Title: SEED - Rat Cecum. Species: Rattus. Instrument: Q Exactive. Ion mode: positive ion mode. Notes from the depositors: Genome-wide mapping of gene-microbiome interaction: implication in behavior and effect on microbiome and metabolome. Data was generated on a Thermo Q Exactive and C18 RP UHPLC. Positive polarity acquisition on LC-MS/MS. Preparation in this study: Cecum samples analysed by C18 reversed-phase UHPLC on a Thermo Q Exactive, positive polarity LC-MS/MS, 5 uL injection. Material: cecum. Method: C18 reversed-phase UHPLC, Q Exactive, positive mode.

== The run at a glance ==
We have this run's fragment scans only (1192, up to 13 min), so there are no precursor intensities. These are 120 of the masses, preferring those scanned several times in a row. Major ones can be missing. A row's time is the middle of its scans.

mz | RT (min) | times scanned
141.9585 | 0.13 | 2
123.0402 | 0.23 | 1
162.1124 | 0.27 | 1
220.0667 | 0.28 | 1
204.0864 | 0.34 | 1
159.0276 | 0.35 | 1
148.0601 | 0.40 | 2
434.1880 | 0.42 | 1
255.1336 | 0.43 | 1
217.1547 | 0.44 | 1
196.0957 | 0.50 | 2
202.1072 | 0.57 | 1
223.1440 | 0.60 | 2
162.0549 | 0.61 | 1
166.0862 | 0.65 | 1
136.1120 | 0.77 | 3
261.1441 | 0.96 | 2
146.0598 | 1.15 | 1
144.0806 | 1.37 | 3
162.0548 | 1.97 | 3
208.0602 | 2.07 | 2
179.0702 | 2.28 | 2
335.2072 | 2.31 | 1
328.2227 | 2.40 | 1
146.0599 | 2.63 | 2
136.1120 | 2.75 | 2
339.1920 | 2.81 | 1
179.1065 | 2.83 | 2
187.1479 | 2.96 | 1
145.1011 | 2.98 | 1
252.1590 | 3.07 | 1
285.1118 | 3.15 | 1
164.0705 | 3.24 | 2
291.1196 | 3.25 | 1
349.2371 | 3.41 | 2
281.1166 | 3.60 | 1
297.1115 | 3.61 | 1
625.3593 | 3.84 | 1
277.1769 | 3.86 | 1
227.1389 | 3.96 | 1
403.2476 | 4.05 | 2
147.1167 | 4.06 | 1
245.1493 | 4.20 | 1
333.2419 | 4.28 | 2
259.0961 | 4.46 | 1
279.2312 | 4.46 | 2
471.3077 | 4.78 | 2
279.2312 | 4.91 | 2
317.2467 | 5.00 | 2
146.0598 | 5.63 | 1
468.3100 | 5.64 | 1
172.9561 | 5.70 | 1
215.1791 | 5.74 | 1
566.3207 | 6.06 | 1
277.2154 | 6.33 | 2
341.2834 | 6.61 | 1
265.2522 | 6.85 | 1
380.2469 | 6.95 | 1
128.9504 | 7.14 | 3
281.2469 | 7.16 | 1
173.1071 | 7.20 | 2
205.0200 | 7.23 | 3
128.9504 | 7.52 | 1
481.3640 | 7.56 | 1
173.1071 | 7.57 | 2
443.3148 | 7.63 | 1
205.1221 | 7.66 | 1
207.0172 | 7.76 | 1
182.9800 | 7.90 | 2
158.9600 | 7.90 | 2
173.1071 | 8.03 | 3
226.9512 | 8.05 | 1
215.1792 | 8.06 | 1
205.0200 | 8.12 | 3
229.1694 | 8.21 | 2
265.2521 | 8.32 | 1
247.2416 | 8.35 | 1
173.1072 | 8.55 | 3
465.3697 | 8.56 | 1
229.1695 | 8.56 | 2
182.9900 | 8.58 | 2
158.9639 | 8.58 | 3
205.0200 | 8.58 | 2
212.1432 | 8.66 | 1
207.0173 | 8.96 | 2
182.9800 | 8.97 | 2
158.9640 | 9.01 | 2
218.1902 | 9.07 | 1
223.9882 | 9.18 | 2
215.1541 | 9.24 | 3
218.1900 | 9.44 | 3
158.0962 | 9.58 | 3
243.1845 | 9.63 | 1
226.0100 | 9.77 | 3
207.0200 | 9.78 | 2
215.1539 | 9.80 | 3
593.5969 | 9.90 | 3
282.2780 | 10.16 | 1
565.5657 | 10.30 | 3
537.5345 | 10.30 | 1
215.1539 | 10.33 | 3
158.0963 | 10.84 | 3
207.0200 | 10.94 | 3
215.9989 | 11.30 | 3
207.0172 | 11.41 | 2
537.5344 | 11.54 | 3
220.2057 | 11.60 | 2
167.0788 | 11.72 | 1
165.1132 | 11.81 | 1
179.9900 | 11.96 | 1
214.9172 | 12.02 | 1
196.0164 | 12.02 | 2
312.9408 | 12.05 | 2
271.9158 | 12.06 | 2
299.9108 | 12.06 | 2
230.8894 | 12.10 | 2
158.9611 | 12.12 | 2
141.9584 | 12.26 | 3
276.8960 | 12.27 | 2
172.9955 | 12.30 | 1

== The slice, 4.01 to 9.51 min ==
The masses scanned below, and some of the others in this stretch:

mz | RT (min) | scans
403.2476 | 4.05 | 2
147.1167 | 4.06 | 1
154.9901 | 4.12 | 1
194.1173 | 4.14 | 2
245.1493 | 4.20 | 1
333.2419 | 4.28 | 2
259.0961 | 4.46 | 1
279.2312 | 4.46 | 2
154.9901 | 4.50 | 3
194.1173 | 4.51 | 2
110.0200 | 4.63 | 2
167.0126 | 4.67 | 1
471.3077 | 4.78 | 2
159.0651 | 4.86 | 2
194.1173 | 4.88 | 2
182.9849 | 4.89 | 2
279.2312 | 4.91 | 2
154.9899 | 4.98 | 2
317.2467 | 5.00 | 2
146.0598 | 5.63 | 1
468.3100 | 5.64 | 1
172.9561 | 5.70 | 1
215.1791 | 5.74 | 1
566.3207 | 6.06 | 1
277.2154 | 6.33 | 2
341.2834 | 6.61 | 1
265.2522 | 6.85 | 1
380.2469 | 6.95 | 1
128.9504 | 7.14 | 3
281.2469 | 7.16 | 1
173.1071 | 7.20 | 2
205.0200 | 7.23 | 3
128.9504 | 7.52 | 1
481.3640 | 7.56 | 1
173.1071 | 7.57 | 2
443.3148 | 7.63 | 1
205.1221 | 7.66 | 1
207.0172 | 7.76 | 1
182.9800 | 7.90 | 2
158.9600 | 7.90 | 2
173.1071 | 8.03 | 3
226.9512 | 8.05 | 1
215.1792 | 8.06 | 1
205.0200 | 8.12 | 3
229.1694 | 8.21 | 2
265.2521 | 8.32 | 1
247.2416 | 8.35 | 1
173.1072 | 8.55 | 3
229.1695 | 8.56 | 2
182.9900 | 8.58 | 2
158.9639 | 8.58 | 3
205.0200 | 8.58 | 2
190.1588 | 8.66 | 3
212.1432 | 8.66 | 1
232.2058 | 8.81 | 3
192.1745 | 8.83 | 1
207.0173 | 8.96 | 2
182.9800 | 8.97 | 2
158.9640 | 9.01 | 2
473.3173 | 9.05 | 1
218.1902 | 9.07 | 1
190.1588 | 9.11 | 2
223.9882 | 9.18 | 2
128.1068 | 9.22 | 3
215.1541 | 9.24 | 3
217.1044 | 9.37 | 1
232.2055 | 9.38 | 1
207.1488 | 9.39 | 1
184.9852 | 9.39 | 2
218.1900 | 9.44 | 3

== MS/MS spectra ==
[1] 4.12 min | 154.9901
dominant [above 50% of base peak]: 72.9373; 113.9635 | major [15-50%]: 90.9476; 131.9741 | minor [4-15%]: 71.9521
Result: Likely inorganic or metal-containing ion. (p = 0.80)

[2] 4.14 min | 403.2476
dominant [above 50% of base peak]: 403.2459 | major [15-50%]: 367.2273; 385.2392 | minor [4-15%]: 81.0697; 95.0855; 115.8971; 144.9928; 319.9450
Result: Ion formula C24H35O5+; adduct and structure open. This scan alone may not settle the call.

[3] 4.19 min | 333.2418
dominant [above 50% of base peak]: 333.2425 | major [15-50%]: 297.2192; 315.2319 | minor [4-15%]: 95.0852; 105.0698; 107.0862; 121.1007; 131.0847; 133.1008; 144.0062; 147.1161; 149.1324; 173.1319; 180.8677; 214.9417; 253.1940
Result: Ion formula C21H33O3+; adduct and structure open. (p = 1.00)

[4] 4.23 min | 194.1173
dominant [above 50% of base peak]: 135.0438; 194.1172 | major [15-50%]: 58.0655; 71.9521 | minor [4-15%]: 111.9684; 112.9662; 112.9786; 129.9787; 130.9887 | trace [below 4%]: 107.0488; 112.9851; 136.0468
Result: Ion C11H16NO2+, likely [M]+ of C11H16NO2; structure open. (p = 0.81).
Structure candidates for C11H16NO2 [M]+, most likely first:
  (4-carboxyphenyl)methyl-trimethylazanium, C[N+](C)(C)Cc1ccc(C(=O)O)cc1, p=0.48
  (3-carboxyphenyl)methyl-trimethylazanium, C[N+](C)(C)Cc1cccc(C(=O)O)c1, p=0.03
  other, p=0.49

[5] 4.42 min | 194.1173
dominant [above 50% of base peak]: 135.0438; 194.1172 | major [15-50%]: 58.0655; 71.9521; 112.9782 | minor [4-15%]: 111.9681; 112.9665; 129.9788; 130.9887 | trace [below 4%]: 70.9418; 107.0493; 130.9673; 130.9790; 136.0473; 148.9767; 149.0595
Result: Ion C11H16NO2+, likely [M]+ of C11H16NO2; structure open.

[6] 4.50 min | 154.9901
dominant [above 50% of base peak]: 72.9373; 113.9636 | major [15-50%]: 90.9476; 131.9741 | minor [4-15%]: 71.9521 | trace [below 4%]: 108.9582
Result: Likely inorganic or metal-containing ion. (p = 0.80)

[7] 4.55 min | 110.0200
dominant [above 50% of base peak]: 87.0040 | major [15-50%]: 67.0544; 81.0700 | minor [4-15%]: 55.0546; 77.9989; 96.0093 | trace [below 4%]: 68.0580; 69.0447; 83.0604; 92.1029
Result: Likely inorganic or metal-containing ion. This scan alone may not settle the call. (p = 0.90)

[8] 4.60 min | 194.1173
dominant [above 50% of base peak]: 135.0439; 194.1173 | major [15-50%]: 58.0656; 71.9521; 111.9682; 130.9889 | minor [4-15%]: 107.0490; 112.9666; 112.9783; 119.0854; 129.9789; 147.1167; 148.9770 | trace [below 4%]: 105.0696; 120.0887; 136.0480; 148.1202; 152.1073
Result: Ion C11H16NO2+, likely [M]+ of C11H16NO2; structure open.

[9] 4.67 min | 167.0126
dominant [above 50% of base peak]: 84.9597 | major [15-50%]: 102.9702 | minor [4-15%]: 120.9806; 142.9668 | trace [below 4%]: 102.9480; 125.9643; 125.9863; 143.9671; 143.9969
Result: Likely inorganic or metal-containing ion. (p = 0.80)

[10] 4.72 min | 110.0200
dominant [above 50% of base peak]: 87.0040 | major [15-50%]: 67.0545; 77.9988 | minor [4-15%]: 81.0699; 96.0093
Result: Likely inorganic or metal-containing ion. This scan alone may not settle the call. (p = 0.90)

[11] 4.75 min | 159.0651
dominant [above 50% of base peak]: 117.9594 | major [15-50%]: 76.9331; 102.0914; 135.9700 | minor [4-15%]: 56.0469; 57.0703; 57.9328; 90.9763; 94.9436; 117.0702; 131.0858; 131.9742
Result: Likely inorganic or metal-containing ion. This scan alone may not settle the call. (p = 0.78)

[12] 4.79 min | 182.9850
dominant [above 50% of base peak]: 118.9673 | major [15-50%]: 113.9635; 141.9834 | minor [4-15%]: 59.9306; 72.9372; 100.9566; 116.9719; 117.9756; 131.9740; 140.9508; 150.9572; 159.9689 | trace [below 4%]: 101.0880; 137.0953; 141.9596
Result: Likely inorganic or metal-containing ion. (p = 0.80)

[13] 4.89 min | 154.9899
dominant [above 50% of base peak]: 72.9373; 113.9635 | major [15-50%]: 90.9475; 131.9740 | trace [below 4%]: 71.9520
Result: Likely inorganic or metal-containing ion. (p = 0.80)

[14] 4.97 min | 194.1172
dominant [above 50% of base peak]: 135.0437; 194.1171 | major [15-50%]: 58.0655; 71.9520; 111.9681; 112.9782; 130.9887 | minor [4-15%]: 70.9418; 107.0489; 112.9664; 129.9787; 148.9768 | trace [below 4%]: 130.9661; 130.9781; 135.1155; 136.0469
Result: Ion C11H16NO2+, likely [M]+ of C11H16NO2; structure open.

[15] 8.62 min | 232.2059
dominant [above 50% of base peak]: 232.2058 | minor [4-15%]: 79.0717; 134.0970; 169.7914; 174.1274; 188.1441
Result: Ion formula C16H26N+; adduct and structure open. (p = 0.97).
Structure candidates for C16H25N [M+H]+, most likely first:
  2-tert-butyl-8-propan-2-yl-5,6,7,8-tetrahydroquinoline, CC(C)C1CCCc2ccc(C(C)(C)C)nc21, p=0.11
  other, p=0.89

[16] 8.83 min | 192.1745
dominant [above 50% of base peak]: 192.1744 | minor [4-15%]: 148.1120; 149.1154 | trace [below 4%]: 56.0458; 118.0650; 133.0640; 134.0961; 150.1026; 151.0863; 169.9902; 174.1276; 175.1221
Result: Ion formula C13H22N+; adduct and structure open. (p = 1.00)

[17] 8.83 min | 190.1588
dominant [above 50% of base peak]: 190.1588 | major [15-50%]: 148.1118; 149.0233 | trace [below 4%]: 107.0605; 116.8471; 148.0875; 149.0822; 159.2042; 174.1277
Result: Ion formula C13H20N+; adduct and structure open. (p = 1.00).
Structure candidates for C13H19N [M+H]+, most likely first:
  3,3-dimethyl-6-propan-2-yl-1,2-dihydroindole, CC(C)c1ccc2c(c1)NCC2(C)C, p=0.04
  2-methyl-8-propan-2-yl-1,2,3,4-tetrahydroquinoline, CC1CCc2cccc(C(C)C)c2N1, p=0.04
  3,3-dimethyl-7-propan-2-yl-1,2-dihydroindole, CC(C)c1cccc2c1NCC2(C)C, p=0.04
  other, p=0.88

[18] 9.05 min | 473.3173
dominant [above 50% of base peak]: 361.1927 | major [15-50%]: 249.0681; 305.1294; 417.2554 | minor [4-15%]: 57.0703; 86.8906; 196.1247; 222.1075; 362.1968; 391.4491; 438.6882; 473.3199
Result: Ion C29H46O3P+, likely [M+H]+ of C29H45O3P; structure open. (p = 0.91).
Structure candidates for C29H45O3P [M+H]+, most likely first:
  CC(C)(C)c1ccc(OP(C)(=O)Oc2ccc(C(C)(C)C)cc2C(C)(C)C)c(C(C)(C)C)c1, p=0.25
  bis(2,4-ditert-butylphenyl) methyl phosphite, COP(Oc1ccc(C(C)(C)C)cc1C(C)(C)C)Oc1ccc(C(C)(C)C)cc1C(C)(C)C, p=0.14
  Cc1cc(C(C)(C)C)c(OP(O)Oc2ccc(C(C)(C)C)cc2C(C)(C)C)c(C(C)(C)C)c1, p=0.11
  other, p=0.50

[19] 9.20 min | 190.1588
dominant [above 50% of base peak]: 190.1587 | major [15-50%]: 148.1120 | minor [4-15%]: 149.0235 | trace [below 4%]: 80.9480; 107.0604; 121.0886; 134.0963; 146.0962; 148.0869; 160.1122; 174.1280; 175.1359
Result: Ion formula C13H20N+; adduct and structure open. (p = 1.00)

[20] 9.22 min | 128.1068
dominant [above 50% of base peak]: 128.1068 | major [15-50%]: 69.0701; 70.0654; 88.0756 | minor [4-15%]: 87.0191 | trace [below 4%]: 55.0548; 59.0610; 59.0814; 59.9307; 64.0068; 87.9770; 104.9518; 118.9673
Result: Ion formula C7H14NO+; adduct and structure open. (p = 0.99).
Structure candidates for C7H13NO [M+H]+, most likely first:
  1-acetylpiperidine, CC(=O)N1CCCCC1, p=0.13
  other, p=0.87

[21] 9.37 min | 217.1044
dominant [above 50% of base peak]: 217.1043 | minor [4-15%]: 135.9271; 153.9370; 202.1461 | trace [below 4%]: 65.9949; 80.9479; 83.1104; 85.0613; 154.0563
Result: Likely inorganic or metal-containing ion. This scan alone may not settle the call. (p = 0.78)

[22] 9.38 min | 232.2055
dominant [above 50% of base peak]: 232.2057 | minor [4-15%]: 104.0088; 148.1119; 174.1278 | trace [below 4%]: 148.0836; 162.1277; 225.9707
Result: Ion C16H26N+, likely [M+H]+ of C16H25N; structure open. (p = 0.86)

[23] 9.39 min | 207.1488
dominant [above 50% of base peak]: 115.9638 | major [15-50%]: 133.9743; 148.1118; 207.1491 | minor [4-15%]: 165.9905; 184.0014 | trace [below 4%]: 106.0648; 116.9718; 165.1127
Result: Tentative composition C12H19N2O+. Another ion of the same compound would help confirm this.

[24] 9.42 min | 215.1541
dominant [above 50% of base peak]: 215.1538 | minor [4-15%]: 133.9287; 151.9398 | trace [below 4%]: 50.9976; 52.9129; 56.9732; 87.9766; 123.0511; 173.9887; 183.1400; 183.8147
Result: Likely inorganic or metal-containing ion. (p = 0.80)

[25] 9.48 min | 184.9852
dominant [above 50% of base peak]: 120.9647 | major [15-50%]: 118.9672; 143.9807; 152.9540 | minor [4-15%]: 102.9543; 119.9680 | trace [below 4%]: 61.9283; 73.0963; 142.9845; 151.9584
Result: Likely inorganic or metal-containing ion. (p = 0.80)

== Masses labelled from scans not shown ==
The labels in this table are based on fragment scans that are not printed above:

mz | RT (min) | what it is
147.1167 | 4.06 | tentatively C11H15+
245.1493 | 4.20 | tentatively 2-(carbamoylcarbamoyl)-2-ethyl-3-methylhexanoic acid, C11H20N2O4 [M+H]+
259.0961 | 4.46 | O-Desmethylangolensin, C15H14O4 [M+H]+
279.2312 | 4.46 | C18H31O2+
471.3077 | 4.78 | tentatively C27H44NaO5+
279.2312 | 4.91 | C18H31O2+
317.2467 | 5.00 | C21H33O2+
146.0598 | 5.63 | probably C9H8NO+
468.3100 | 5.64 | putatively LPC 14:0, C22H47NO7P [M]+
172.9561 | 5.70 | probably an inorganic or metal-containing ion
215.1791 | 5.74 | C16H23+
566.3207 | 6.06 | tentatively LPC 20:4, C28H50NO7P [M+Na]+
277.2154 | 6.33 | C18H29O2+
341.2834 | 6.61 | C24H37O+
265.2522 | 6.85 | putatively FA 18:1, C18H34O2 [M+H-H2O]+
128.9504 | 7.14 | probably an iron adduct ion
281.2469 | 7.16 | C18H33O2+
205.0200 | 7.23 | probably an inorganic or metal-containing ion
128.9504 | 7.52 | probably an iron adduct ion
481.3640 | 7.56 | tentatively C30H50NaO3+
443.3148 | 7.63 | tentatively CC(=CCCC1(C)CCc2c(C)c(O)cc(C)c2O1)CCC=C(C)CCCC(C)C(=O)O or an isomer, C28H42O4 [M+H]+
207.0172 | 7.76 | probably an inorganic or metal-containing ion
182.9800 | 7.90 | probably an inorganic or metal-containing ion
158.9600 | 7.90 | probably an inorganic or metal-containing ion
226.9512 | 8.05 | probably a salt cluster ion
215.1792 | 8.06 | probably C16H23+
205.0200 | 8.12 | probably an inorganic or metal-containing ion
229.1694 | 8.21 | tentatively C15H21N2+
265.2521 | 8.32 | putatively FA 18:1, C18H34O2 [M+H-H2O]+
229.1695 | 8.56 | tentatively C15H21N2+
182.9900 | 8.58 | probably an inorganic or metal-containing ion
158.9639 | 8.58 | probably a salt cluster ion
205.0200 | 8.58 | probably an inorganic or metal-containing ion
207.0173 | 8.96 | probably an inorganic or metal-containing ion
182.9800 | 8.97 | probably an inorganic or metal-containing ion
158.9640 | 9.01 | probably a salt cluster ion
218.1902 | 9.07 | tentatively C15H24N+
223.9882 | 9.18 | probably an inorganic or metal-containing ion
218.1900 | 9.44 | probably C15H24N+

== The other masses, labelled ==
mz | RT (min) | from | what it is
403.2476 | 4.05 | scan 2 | probably C24H35O5+
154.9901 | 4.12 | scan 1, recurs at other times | probably an inorganic or metal-containing ion (perhaps background, or a peak's tail)
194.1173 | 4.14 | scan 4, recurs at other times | probably C11H16NO2 [M]+ (perhaps background, or a peak's tail)
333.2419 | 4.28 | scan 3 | C21H33O3+
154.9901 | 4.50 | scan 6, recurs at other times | probably an inorganic or metal-containing ion (perhaps background, or a peak's tail)
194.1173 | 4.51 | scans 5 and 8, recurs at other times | probably C11H16NO2 [M]+ (perhaps background, or a peak's tail)
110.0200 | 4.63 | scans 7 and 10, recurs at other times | probably an inorganic or metal-containing ion (perhaps background, or a peak's tail)
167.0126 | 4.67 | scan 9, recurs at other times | probably an inorganic or metal-containing ion (perhaps background, or a peak's tail)
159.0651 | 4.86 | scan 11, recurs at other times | probably an inorganic or metal-containing ion (perhaps background, or a peak's tail)
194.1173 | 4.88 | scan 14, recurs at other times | probably C11H16NO2 [M]+ (perhaps background, or a peak's tail)
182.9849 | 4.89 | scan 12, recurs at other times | probably an inorganic or metal-containing ion (perhaps background, or a peak's tail)
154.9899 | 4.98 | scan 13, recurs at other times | probably an inorganic or metal-containing ion (perhaps background, or a peak's tail)
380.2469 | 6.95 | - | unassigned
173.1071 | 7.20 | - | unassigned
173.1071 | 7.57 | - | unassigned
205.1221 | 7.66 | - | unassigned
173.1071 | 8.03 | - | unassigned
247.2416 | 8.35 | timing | probably [M+H-2H2O]+ of the molecule that gives 265.2521 (putatively FA 18:1)
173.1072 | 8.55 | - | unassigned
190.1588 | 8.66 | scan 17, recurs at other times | C13H20N+ (perhaps background, or a peak's tail)
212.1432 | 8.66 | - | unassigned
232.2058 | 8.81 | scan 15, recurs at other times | C16H26N+ (perhaps background, or a peak's tail)
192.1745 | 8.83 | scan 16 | C13H22N+
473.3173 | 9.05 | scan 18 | probably C29H45O3P [M+H]+
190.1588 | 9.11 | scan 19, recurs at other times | C13H20N+ (perhaps background, or a peak's tail)
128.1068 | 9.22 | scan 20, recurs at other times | C7H14NO+ (perhaps background, or a peak's tail)
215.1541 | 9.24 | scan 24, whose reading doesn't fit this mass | unassigned
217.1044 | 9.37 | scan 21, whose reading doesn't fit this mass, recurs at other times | unassigned (perhaps background, or a peak's tail)
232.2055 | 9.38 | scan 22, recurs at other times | probably C16H25N [M+H]+ (perhaps background, or a peak's tail)
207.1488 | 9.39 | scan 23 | tentatively C12H19N2O+
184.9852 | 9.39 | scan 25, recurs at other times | probably an inorganic or metal-containing ion (perhaps background, or a peak's tail)

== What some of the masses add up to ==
- At 8.32 min, 2 masses probably come from one molecule, putatively FA 18:1 (C18H34O2): 265.2521 [M+H-H2O]+ and 247.2416 [M+H-2H2O]+.